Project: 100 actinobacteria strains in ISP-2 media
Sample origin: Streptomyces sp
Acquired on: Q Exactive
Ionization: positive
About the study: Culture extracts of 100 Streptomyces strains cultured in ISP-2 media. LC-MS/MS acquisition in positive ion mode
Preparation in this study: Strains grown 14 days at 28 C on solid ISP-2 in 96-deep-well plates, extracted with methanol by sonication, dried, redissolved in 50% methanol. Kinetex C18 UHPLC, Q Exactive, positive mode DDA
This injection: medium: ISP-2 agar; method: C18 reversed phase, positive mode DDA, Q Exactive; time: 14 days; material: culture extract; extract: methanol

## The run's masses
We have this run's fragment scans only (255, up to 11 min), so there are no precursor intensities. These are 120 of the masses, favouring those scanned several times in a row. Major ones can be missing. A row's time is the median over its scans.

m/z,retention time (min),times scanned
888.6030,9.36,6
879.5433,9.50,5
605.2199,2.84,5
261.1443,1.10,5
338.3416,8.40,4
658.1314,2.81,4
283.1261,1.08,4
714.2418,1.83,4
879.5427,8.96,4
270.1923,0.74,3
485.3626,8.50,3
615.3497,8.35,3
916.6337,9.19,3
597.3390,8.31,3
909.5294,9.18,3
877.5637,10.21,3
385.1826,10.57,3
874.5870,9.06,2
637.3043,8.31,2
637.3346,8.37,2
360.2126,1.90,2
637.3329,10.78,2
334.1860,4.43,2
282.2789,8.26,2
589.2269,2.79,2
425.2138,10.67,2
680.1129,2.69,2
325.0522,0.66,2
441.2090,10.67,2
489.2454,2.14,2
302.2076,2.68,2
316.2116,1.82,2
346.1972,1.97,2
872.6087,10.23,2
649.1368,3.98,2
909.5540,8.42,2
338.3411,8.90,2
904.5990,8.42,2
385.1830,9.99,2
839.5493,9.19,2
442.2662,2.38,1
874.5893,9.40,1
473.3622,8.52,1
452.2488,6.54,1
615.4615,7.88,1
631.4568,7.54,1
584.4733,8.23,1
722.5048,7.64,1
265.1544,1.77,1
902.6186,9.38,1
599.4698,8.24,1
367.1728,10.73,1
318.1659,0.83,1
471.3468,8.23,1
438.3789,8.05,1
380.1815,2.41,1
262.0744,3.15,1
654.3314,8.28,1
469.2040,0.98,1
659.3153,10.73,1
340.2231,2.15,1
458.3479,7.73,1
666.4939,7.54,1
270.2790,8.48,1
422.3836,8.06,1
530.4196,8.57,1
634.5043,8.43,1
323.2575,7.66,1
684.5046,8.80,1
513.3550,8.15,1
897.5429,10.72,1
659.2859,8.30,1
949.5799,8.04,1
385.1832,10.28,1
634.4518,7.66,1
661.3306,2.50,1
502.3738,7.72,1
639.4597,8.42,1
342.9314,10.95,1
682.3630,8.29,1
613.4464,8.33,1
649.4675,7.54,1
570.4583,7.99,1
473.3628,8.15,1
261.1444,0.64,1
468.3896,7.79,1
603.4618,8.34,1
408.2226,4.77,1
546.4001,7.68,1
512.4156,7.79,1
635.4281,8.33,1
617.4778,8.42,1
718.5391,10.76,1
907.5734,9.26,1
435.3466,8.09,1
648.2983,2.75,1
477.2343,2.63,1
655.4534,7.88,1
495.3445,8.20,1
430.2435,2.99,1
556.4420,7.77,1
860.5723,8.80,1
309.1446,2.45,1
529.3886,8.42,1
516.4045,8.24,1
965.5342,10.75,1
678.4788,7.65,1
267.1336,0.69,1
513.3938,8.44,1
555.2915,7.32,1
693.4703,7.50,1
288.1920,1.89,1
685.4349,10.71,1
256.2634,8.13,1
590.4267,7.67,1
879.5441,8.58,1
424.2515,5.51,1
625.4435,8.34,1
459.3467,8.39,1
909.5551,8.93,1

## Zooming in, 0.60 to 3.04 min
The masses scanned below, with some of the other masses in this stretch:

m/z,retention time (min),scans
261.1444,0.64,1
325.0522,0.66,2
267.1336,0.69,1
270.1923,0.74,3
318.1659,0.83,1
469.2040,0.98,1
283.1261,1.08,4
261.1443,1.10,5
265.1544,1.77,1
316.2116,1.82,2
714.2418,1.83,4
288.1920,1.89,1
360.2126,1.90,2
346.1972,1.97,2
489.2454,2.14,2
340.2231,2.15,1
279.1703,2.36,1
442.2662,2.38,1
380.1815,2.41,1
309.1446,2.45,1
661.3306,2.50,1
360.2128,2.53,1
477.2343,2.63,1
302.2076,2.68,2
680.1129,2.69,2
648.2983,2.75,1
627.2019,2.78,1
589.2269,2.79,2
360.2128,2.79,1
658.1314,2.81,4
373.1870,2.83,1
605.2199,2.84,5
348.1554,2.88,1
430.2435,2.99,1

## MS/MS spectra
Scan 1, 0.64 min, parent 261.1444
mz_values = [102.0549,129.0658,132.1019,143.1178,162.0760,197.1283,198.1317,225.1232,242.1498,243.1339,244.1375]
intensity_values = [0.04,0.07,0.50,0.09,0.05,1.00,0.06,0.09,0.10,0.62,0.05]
Tentatively Glu-Leu, CC(C)CC(NC(=O)C(N)CCC(=O)O)C(=O)O or a related isomer (C11H20N2O5, [M+H]+). Estimated probability 0.50. Likely class: Carboxylic acids and derivatives.
Ranked candidates for C11H20N2O5 [M+H]+: Glu-Leu, CC(C)CC(NC(=O)C(N)CCC(=O)O)C(=O)O, p=0.34; glutamylisoleucine, CCC(C)C(NC(=O)C(N)CCC(=O)O)C(=O)O, p=0.05; other, p=0.61
Peak formulas, by exact mass: 102.0549 C4H8NO2+ loss of C7H13NO3; 129.0658 C5H9N2O2+ loss of C6H12O3; 132.1019 C6H14NO2+ loss of C5H7NO3; 143.1178 C7H15N2O+ loss of C4H6O4; 162.0760 C6H12NO4+ loss of C5H9NO; 197.1283 C10H17N2O2+ loss of CH2O2 + H2O; 225.1232 C11H17N2O3+ loss of 2 H2O; 243.1339 C11H19N2O4+ loss of H2O

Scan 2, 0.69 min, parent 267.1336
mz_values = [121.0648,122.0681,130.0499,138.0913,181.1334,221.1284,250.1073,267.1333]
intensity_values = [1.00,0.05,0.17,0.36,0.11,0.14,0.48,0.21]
[M+H]+ of C13H18N2O4, probably gamma-glutamyltyramine, NC(CCC(=O)NCCc1ccc(O)cc1)C(=O)O. Estimated probability 0.70. Likely class: Carboxylic acids and derivatives.
Ranked candidates for C13H18N2O4 [M+H]+: gamma-glutamyltyramine, NC(CCC(=O)NCCc1ccc(O)cc1)C(=O)O, p=0.70; NC(=O)CCC(NCCc1ccc(O)cc1)C(=O)O, p=0.03; other, p=0.27
Peak formulas, by exact mass: 121.0648 C8H9O+ (piece *CCc1ccc(O)cc1); 130.0499 C5H8NO3+ (piece *C(=O)CCC(N)C(=O)O); 138.0913 C8H12NO+ (piece *NCCc1ccc(O)cc1); 181.1334 C10H17N2O+ loss of C3H2O3; 221.1284 C12H17N2O2+ loss of CH2O2; 250.1073 C13H16NO4+ loss of NH3; 267.1333 C13H19N2O4+ precursor

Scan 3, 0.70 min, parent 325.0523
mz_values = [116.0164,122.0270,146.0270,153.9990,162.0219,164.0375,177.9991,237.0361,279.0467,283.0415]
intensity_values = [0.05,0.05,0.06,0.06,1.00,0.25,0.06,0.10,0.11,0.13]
Level 2: N,N'-Diacetyl-L-cystine | C10H16N2O6S2 | [M+H]+ | CC(=O)NC(CSSCC(NC(C)=O)C(=O)O)C(=O)O. Class: Organic acids and derivatives / Carboxylic acids and derivatives.
Peak formulas, by exact mass: 116.0164 C4H6NOS+; 122.0270 C3H8NO2S+; 146.0270 C5H8NO2S+ loss of C5H9NO4S; 153.9990 C3H8NO2S2+ loss of C7H9NO4; 162.0219 C5H8NO3S+ (piece *SCC(NC(C)=O)C(=O)O); 164.0375 C5H10NO3S+ (piece *SCC(NC(C)=O)C(=O)O); 177.9991 C5H8NO2S2+ loss of C5H9NO4; 237.0361 C7H13N2O3S2+ loss of C3H4O3; 279.0467 C9H15N2O4S2+ loss of CH2O2; 283.0415 C8H15N2O5S2+ loss of C2H2O

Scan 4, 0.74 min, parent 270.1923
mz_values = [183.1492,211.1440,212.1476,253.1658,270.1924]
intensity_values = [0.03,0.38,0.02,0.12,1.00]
Likely formula C12H23N5O2 ([M+H]+, ion C12H24N5O2+). Estimated probability 0.99. Likely class: Carboxylic acids and derivatives.
Ranked candidates for C12H23N5O2 [M+H]+: cyclo(L-Leu-Arg), CC(C)CC1NC(=O)C(CCCNC(=N)N)NC1=O, p=0.43; CCC(C)C1NC(=O)C(CCCNC(=N)N)NC1=O (in silico), p=0.04; other, p=0.53
Peak formulas, by exact mass: 183.1492 C10H19N2O+ loss of C2H5N3O; 211.1440 C11H19N2O2+ loss of CH5N3; 253.1658 C12H21N4O2+ loss of NH3; 270.1924 C12H24N5O2+ precursor

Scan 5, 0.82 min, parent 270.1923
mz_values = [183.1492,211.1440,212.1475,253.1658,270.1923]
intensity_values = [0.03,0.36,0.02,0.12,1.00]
Likely formula C12H23N5O2 ([M+H]+, ion C12H24N5O2+). Estimated probability 0.99. Likely class: Carboxylic acids and derivatives.
Ranked candidates for C12H23N5O2 [M+H]+: cyclo(L-Leu-Arg), CC(C)CC1NC(=O)C(CCCNC(=N)N)NC1=O, p=0.43; CCC(C)C1NC(=O)C(CCCNC(=N)N)NC1=O (in silico), p=0.04; other, p=0.53
Peak formulas, by exact mass: 183.1492 C10H19N2O+ loss of C2H5N3O; 211.1440 C11H19N2O2+ loss of CH5N3; 253.1658 C12H21N4O2+ loss of NH3; 270.1923 C12H24N5O2+ precursor

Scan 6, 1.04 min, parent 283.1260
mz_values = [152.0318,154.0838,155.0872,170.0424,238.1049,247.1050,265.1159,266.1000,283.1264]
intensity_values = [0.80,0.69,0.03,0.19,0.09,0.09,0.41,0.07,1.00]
Tentatively gamma-Glutamylleucine, CC(C)CC(NC(=O)CCC(N)C(=O)O)C(=O)O or a related isomer (C11H20N2O5, [M+Na]+). Estimated probability 0.53. Likely class: Carboxylic acids and derivatives.
Ranked candidates for C11H20N2O5 [M+Na]+: gamma-Glutamylleucine, CC(C)CC(NC(=O)CCC(N)C(=O)O)C(=O)O, p=0.15; gamma-Glu-Ile, CCC(C)C(NC(=O)CCC(N)C(=O)O)C(=O)O, p=0.05; other, p=0.80
Peak formulas, by exact mass: 152.0318 C5H7NNaO3+ loss of C6H13NO2; 154.0838 C6H13NNaO2+ loss of C5H7NO3; 170.0424 C5H9NNaO4+ loss of C6H11NO; 238.1049 C10H17NNaO4+ loss of CH3NO; 265.1159 C11H18N2NaO4+ loss of H2O; 266.1000 C11H17NNaO5+ loss of NH3; 283.1264 C11H20N2NaO5+ precursor

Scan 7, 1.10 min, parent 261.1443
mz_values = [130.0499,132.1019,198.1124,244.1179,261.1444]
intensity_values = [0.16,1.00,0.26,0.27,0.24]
Comes out with scan 6, and together they fit one molecule, C11H20N2O5, as [M+Na]+ there and [M+H]+ here. Tentatively gamma-Glutamylleucine, CC(C)CC(NC(=O)CCC(N)C(=O)O)C(=O)O or a related isomer (C11H20N2O5, [M+H]+). Estimated probability 0.67. Likely class: Carboxylic acids and derivatives.
Peak formulas, by exact mass: 130.0499 C5H8NO3+ loss of C6H13NO2; 132.1019 C6H14NO2+ loss of C5H7NO3; 198.1124 C10H16NO3+ loss of CH5NO2; 244.1179 C11H18NO5+ loss of NH3; 261.1444 C11H21N2O5+ precursor

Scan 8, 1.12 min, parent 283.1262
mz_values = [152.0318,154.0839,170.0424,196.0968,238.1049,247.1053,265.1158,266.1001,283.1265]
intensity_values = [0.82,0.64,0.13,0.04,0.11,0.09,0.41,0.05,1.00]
Tentatively gamma-Glutamylleucine, CC(C)CC(NC(=O)CCC(N)C(=O)O)C(=O)O or a related isomer (C11H20N2O5, [M+Na]+). Estimated probability 0.54. Likely class: Carboxylic acids and derivatives.
Ranked candidates for C11H20N2O5 [M+Na]+: gamma-Glutamylleucine, CC(C)CC(NC(=O)CCC(N)C(=O)O)C(=O)O, p=0.15; gamma-Glu-Ile, CCC(C)C(NC(=O)CCC(N)C(=O)O)C(=O)O, p=0.05; other, p=0.80
Peak formulas, by exact mass: 152.0318 C5H7NNaO3+ loss of C6H13NO2; 154.0839 C6H13NNaO2+ loss of C5H7NO3; 170.0424 C5H9NNaO4+ loss of C6H11NO; 196.0968 C10H14NO3+; 238.1049 C10H17NNaO4+ loss of CH3NO; 265.1158 C11H18N2NaO4+ loss of H2O; 266.1001 C11H17NNaO5+ loss of NH3; 283.1265 C11H20N2NaO5+ precursor

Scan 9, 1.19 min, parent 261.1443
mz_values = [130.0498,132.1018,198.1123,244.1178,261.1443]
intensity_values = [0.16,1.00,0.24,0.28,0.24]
Appears at about the same time as scan 6, and the two masses fit one molecule, C11H20N2O5, as [M+Na]+ there and [M+H]+ here. Tentatively gamma-Glutamylleucine, CC(C)CC(NC(=O)CCC(N)C(=O)O)C(=O)O or a related isomer (C11H20N2O5, [M+H]+). Estimated probability 0.67. Likely class: Carboxylic acids and derivatives.
Peak formulas, by exact mass: 130.0498 C5H8NO3+ loss of C6H13NO2; 132.1018 C6H14NO2+ loss of C5H7NO3; 198.1123 C10H16NO3+ loss of CH5NO2; 244.1178 C11H18NO5+ loss of NH3; 261.1443 C11H21N2O5+ precursor

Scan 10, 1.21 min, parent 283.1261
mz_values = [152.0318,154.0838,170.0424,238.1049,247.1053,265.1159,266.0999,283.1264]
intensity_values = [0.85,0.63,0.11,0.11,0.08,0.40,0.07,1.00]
Tentatively gamma-Glutamylleucine, CC(C)CC(NC(=O)CCC(N)C(=O)O)C(=O)O or a related isomer (C11H20N2O5, [M+Na]+). Estimated probability 0.54. Likely class: Carboxylic acids and derivatives.
Ranked candidates for C11H20N2O5 [M+Na]+: gamma-Glutamylleucine, CC(C)CC(NC(=O)CCC(N)C(=O)O)C(=O)O, p=0.15; gamma-Glu-Ile, CCC(C)C(NC(=O)CCC(N)C(=O)O)C(=O)O, p=0.05; other, p=0.80
Peak formulas, by exact mass: 152.0318 C5H7NNaO3+ loss of C6H13NO2; 154.0838 C6H13NNaO2+ loss of C5H7NO3; 170.0424 C5H9NNaO4+ loss of C6H11NO; 238.1049 C10H17NNaO4+ loss of CH3NO; 265.1159 C11H18N2NaO4+ loss of H2O; 266.0999 C11H17NNaO5+ loss of NH3; 283.1264 C11H20N2NaO5+ precursor

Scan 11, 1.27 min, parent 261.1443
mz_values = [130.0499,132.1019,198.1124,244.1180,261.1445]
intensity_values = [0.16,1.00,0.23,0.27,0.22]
This mass peaks at the same time as that of scan 6, and together they fit one molecule, C11H20N2O5, as [M+Na]+ there and [M+H]+ here. Tentatively gamma-Glutamylleucine, CC(C)CC(NC(=O)CCC(N)C(=O)O)C(=O)O or a related isomer (C11H20N2O5, [M+H]+). Estimated probability 0.67. Likely class: Carboxylic acids and derivatives.
Peak formulas, by exact mass: 130.0499 C5H8NO3+ loss of C6H13NO2; 132.1019 C6H14NO2+ loss of C5H7NO3; 198.1124 C10H16NO3+ loss of CH5NO2; 244.1180 C11H18NO5+ loss of NH3; 261.1445 C11H21N2O5+ precursor

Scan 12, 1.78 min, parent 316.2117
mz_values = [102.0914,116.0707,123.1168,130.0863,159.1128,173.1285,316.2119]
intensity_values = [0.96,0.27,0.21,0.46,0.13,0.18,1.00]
Best ion formula, uncertain: C16H30NO5+. A better scan would help confirm this. Estimated probability 0.81.
Peak formulas, by exact mass: 102.0914 C5H12NO+; 116.0707 C5H10NO2+; 123.1168 C9H15+ loss of C7H15NO5; 130.0863 C6H12NO2+ loss of C10H18O3; 316.2119 C16H30NO5+ precursor

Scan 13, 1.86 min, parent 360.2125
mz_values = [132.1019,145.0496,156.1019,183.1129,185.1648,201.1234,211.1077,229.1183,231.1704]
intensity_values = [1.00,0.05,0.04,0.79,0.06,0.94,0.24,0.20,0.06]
Tentatively Glu-Val-Leu, CC(C)CC(NC(=O)C(NC(=O)C(N)CCC(=O)O)C(C)C)C(=O)O or a related isomer (C16H29N3O6, [M+H]+). Estimated probability 0.51.
Peak formulas, by exact mass: 132.1019 C6H14NO2+; 145.0496 C6H9O4+; 156.1019 C8H14NO2+; 183.1129 C9H15N2O2+ loss of C7H15NO4; 185.1648 C10H21N2O+ loss of C6H9NO5; 201.1234 C9H17N2O3+ loss of C7H13NO3; 211.1077 C10H15N2O3+ loss of C6H15NO3; 229.1183 C10H17N2O4+ loss of C6H13NO2; 231.1704 C11H23N2O3+ loss of C5H7NO3

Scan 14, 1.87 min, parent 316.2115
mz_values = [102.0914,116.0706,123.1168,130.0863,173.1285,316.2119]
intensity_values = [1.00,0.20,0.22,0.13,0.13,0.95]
Likely formula C16H29NO5 ([M+H]+, ion C16H30NO5+). A better scan would help confirm this. Estimated probability 0.85.
Ranked candidates for C16H29NO5 [M+H]+: COC(=O)CCC(=O)OCCN1C(C)(C)CC(O)CC1(C)C, p=0.09; CC1(C)CC(OC(=O)CCCC(=O)O)CC(C)(C)N1CCO (in silico), p=0.03; other, p=0.88
Peak formulas, by exact mass: 102.0914 C5H12NO+; 116.0706 C5H10NO2+; 123.1168 C9H15+ loss of C7H15NO5; 130.0863 C6H12NO2+ loss of C10H18O3; 316.2119 C16H30NO5+ precursor

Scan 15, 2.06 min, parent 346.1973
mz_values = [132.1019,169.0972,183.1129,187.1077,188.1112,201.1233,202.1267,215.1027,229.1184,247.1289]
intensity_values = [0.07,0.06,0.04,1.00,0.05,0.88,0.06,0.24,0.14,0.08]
Likely formula C15H27N3O6 ([M+H]+, ion C15H28N3O6+). Estimated probability 0.99.
Ranked candidates for C15H27N3O6 [M+H]+: Asp-Val-Ile, CCC(C)C(NC(=O)C(NC(=O)C(N)CC(=O)O)C(C)C)C(=O)O, p=0.04; Asp-Val-Leu, CC(C)CC(NC(=O)C(NC(=O)C(N)CC(=O)O)C(C)C)C(=O)O, p=0.04; Val-Asp-Ile, CCC(C)C(NC(=O)C(CC(=O)O)NC(=O)C(N)C(C)C)C(=O)O, p=0.04; other, p=0.88
Peak formulas, by exact mass: 132.1019 C6H14NO2+; 169.0972 C8H13N2O2+ loss of C7H15NO4; 183.1129 C9H15N2O2+ loss of C6H13NO4; 187.1077 C8H15N2O3+ loss of C7H13NO3; 201.1233 C9H17N2O3+ loss of C6H11NO3; 215.1027 C9H15N2O4+ loss of C6H13NO2; 229.1184 C10H17N2O4+ loss of C5H11NO2; 247.1289 C10H19N2O5+ loss of C5H9NO

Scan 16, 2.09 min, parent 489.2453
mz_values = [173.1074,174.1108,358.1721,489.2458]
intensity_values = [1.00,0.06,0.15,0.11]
Likely formula C23H32N6O6 ([M+H]+, ion C23H33N6O6+). Estimated probability 0.86. Likely class: Carboxylic acids and derivatives.
Peak formulas, by exact mass: 173.1074 C11H13N2+; 358.1721 C14H24N5O6+ loss of C9H9N; 489.2458 C23H33N6O6+ precursor

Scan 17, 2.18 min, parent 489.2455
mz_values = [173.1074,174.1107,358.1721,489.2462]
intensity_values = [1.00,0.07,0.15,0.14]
Likely formula C23H32N6O6 ([M+H]+, ion C23H33N6O6+). Estimated probability 0.86.
Peak formulas, by exact mass: 173.1074 C11H13N2+; 358.1721 C14H24N5O6+ loss of C9H9N; 489.2462 C23H33N6O6+ precursor

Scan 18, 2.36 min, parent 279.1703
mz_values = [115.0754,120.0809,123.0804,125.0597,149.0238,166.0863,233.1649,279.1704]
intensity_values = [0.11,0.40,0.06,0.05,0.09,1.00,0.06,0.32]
Tentatively H-Leu-Phe-OH, CC(C)CC(N)C(=O)NC(Cc1ccccc1)C(=O)O or a related isomer (C15H22N2O3, [M+H]+). Estimated probability 0.57. Likely class: Carboxylic acids and derivatives.
Peak formulas, by exact mass: 115.0754 C6H11O2+ loss of C9H12N2O; 120.0809 C8H10N+ loss of C7H13NO3; 125.0597 C7H9O2+ loss of C8H14N2O; 149.0238 C8H5O3+ loss of C7H18N2; 166.0863 C9H12NO2+ loss of C6H11NO; 233.1649 C14H21N2O+ loss of CH2O2; 279.1704 C15H23N2O3+ precursor

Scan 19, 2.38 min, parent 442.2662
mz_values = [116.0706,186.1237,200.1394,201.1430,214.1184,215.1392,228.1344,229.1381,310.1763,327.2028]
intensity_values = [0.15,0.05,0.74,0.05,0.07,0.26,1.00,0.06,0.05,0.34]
Low-mass fragments fit 116.0706 C5H10NO2+.

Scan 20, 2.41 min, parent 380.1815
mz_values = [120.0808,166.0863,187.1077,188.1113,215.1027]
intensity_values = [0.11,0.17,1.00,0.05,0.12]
Likely Asp-Val-Phe, CC(C)C(NC(=O)C(N)CC(=O)O)C(=O)NC(Cc1ccccc1)C(=O)O or a close isomer (C18H25N3O6, [M+H]+). Estimated probability 0.71. Likely class: Polypeptides.
Peak formulas, by exact mass: 120.0808 C8H10N+; 166.0863 C9H12NO2+; 187.1077 C8H15N2O3+ loss of C10H11NO3; 215.1027 C9H15N2O4+ loss of C9H11NO2

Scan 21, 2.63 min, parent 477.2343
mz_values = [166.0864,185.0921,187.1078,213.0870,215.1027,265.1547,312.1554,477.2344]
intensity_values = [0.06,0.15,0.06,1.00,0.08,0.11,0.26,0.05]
Likely formula C23H32N4O7 ([M+H]+, ion C23H33N4O7+). A better scan would help confirm this. Estimated probability 0.91.
Peak formulas, by exact mass: 166.0864 C9H12NO2+; 185.0921 C8H13N2O3+; 187.1078 C8H15N2O3+; 213.0870 C9H13N2O4+; 215.1027 C9H15N2O4+; 265.1547 C14H21N2O3+; 312.1554 C14H22N3O5+ loss of C9H11NO2; 477.2344 C23H33N4O7+ precursor

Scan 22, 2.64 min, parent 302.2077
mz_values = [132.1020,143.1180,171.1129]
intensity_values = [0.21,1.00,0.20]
Likely formula C14H27N3O4 ([M+H]+, ion C14H28N3O4+). Estimated probability 0.96. Likely class: Polypeptides.
Ranked candidates for C14H27N3O4 [M+H]+: Val-Ala-Ile, CCC(C)C(NC(=O)C(C)NC(=O)C(N)C(C)C)C(=O)O, p=0.12; Val-Ala-Leu, CC(C)CC(NC(=O)C(C)NC(=O)C(N)C(C)C)C(=O)O, p=0.09; other, p=0.79
Peak formulas, by exact mass: 132.1020 C6H14NO2+ loss of C8H14N2O2; 143.1180 C7H15N2O+ loss of C7H13NO3; 171.1129 C8H15N2O2+ loss of C6H13NO2

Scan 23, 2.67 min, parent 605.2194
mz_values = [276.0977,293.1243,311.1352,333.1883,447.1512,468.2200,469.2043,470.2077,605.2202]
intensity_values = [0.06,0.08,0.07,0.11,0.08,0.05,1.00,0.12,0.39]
[M+H]+ of Mirubactin (C26H32N6O11); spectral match. N=C(N)NCCCC(NC(=O)c1cccc(O)c1O)C(=O)NC(CCCN(C=O)OC(=O)c1cccc(O)c1O)C(=O)O.
Peak formulas, by exact mass: 276.0977 C13H14N3O4+; 333.1883 C12H25N6O5+; 447.1512 C20H23N4O8+ loss of C6H10N2O3; 605.2202 C26H33N6O11+ precursor

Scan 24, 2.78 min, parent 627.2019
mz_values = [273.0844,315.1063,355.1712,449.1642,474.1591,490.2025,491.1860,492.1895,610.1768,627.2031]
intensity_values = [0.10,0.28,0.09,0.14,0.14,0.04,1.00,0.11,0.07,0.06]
Appears at about the same time as scan 23, and together they fit one molecule, C26H32N6O11, as [M+H]+ there and [M+Na]+ here. Likely Mirubactin, NC(N)=NCCCC(NC(=O)c1cccc(O)c1O)C(=O)NC(CCCN(C=O)OC(=O)c1cccc(O)c1O)C(=O)O or a close isomer (C26H32N6O11, [M+Na]+). Estimated probability 0.75. Likely class: Carboxylic acids and derivatives.
Ranked candidates for C26H32N6O11 [M+Na]+: Mirubactin, NC(N)=NCCCC(NC(=O)c1cccc(O)c1O)C(=O)NC(CCCN(C=O)OC(=O)c1cccc(O)c1O)C(=O)O, p=0.43; NC(=NCCCC(NC(=O)c1cccc(O)c1O)C(=O)NC(CCCN(O)C=O)C(=O)O)NC(=O)c1cccc(O)c1O, p=0.07; other, p=0.50
Peak formulas, by exact mass: 474.1591 C19H25N5NaO8+ loss of C7H7NO3; 610.1768 C26H29N5NaO11+ loss of NH3; 627.2031 C26H32N6NaO11+ precursor

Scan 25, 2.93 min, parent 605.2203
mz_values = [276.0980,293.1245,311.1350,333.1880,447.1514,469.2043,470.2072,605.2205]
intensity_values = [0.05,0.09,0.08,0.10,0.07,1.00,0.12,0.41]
[M+H]+ of Mirubactin (C26H32N6O11); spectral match. N=C(N)NCCCC(NC(=O)c1cccc(O)c1O)C(=O)NC(CCCN(C=O)OC(=O)c1cccc(O)c1O)C(=O)O A positional isomer or stereoisomer could give the same spectrum.
Peak formulas, by exact mass: 276.0980 C13H14N3O4+; 333.1880 C12H25N6O5+; 447.1514 C20H23N4O8+ loss of C6H10N2O3; 605.2205 C26H33N6O11+ precursor

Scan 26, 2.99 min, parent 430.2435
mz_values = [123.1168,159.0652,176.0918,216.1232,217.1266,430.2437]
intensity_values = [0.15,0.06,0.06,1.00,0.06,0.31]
[M+H]+ of C21H35NO8, probably COC(=O)CCC(=O)OCCN1C(C)(C)CC(OC(=O)CCC(=O)OC)CC1(C)C. Estimated probability 0.77.
Ranked candidates for C21H35NO8 [M+H]+: COC(=O)CCC(=O)OCCN1C(C)(C)CC(OC(=O)CCC(=O)OC)CC1(C)C, p=0.77; other, p=0.23
Peak formulas, by exact mass: 123.1168 C9H15+; 159.0652 C7H11O4+ (piece *CCOC(=O)CCC(=O)OC); 176.0918 C7H14NO4+; 216.1232 C10H18NO4+; 430.2437 C21H36NO8+ precursor

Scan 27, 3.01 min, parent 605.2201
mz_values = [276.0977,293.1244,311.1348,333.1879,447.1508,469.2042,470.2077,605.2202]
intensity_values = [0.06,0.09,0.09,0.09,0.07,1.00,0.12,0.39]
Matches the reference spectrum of Mirubactin. Formula C26H32N6O11, ion [M+H]+, structure N=C(N)NCCCC(NC(=O)c1cccc(O)c1O)C(=O)NC(CCCN(C=O)OC(=O)c1cccc(O)c1O)C(=O)O. Compound class: Carboxylic acids and derivatives.
Peak formulas, by exact mass: 276.0977 C13H14N3O4+; 333.1879 C12H25N6O5+; 447.1508 C20H23N4O8+ loss of C6H10N2O3; 469.2042 C19H29N6O8+ loss of C7H4O3; 605.2202 C26H33N6O11+ precursor

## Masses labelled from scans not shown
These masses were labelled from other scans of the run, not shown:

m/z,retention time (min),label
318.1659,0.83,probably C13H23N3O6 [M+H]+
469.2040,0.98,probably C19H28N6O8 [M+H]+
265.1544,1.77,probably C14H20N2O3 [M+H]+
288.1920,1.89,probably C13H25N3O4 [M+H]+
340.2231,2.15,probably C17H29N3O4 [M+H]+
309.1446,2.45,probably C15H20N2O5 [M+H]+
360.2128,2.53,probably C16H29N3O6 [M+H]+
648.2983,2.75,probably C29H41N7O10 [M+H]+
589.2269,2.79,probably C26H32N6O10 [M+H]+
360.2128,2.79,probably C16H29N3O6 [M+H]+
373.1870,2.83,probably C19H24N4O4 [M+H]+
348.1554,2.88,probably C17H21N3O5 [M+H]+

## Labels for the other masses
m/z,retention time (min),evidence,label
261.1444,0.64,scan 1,"tentatively Glu-Leu or an isomer, C11H20N2O5 [M+H]+"
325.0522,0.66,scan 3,"putatively N,N'-Diacetyl-L-cystine, C10H16N2O6S2 [M+H]+"
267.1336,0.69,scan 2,"likely gamma-glutamyltyramine, C13H18N2O4 [M+H]+"
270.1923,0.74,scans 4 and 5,probably C12H23N5O2 [M+H]+
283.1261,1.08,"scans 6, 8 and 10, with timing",probably [M+Na]+ of the molecule that gives 261.1443 (tentatively gamma-Glutamylleucine or an isomer)
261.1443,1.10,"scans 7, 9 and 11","tentatively gamma-Glutamylleucine or an isomer, C11H20N2O5 [M+H]+"
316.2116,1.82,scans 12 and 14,probably C16H29NO5 [M+H]+
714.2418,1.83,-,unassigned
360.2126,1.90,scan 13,"tentatively Glu-Val-Leu or an isomer, C16H29N3O6 [M+H]+"
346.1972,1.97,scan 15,probably C15H27N3O6 [M+H]+
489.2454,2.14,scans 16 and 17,probably C23H32N6O6 [M+H]+
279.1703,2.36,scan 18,"tentatively H-Leu-Phe-OH or an isomer, C15H22N2O3 [M+H]+"
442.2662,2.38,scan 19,unassigned
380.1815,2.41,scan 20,"likely Asp-Val-Phe or an isomer, C18H25N3O6 [M+H]+"
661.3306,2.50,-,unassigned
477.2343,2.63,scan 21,probably C23H32N4O7 [M+H]+
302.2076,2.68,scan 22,probably C14H27N3O4 [M+H]+
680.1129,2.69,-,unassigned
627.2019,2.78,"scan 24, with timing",probably [M+Na]+ of the molecule that gives 605.2199 (putatively Mirubactin)
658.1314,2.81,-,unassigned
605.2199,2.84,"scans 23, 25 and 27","putatively Mirubactin, C26H32N6O11 [M+H]+"
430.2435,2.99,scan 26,"likely COC(=O)CCC(=O)OCCN1C(C)(C)CC(OC(=O)CCC(=O)OC)CC1(C)C, C21H35NO8 [M+H]+, usually a lab contaminant"

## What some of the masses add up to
- At 1.10 min, 2 masses probably come from one molecule, tentatively gamma-Glutamylleucine or an isomer (C11H20N2O5): 261.1443 [M+H]+ and 283.1261 [M+Na]+.
- At 2.84 min, 2 masses probably come from one molecule, putatively Mirubactin (C26H32N6O11): 605.2199 [M+H]+ and 627.2019 [M+Na]+.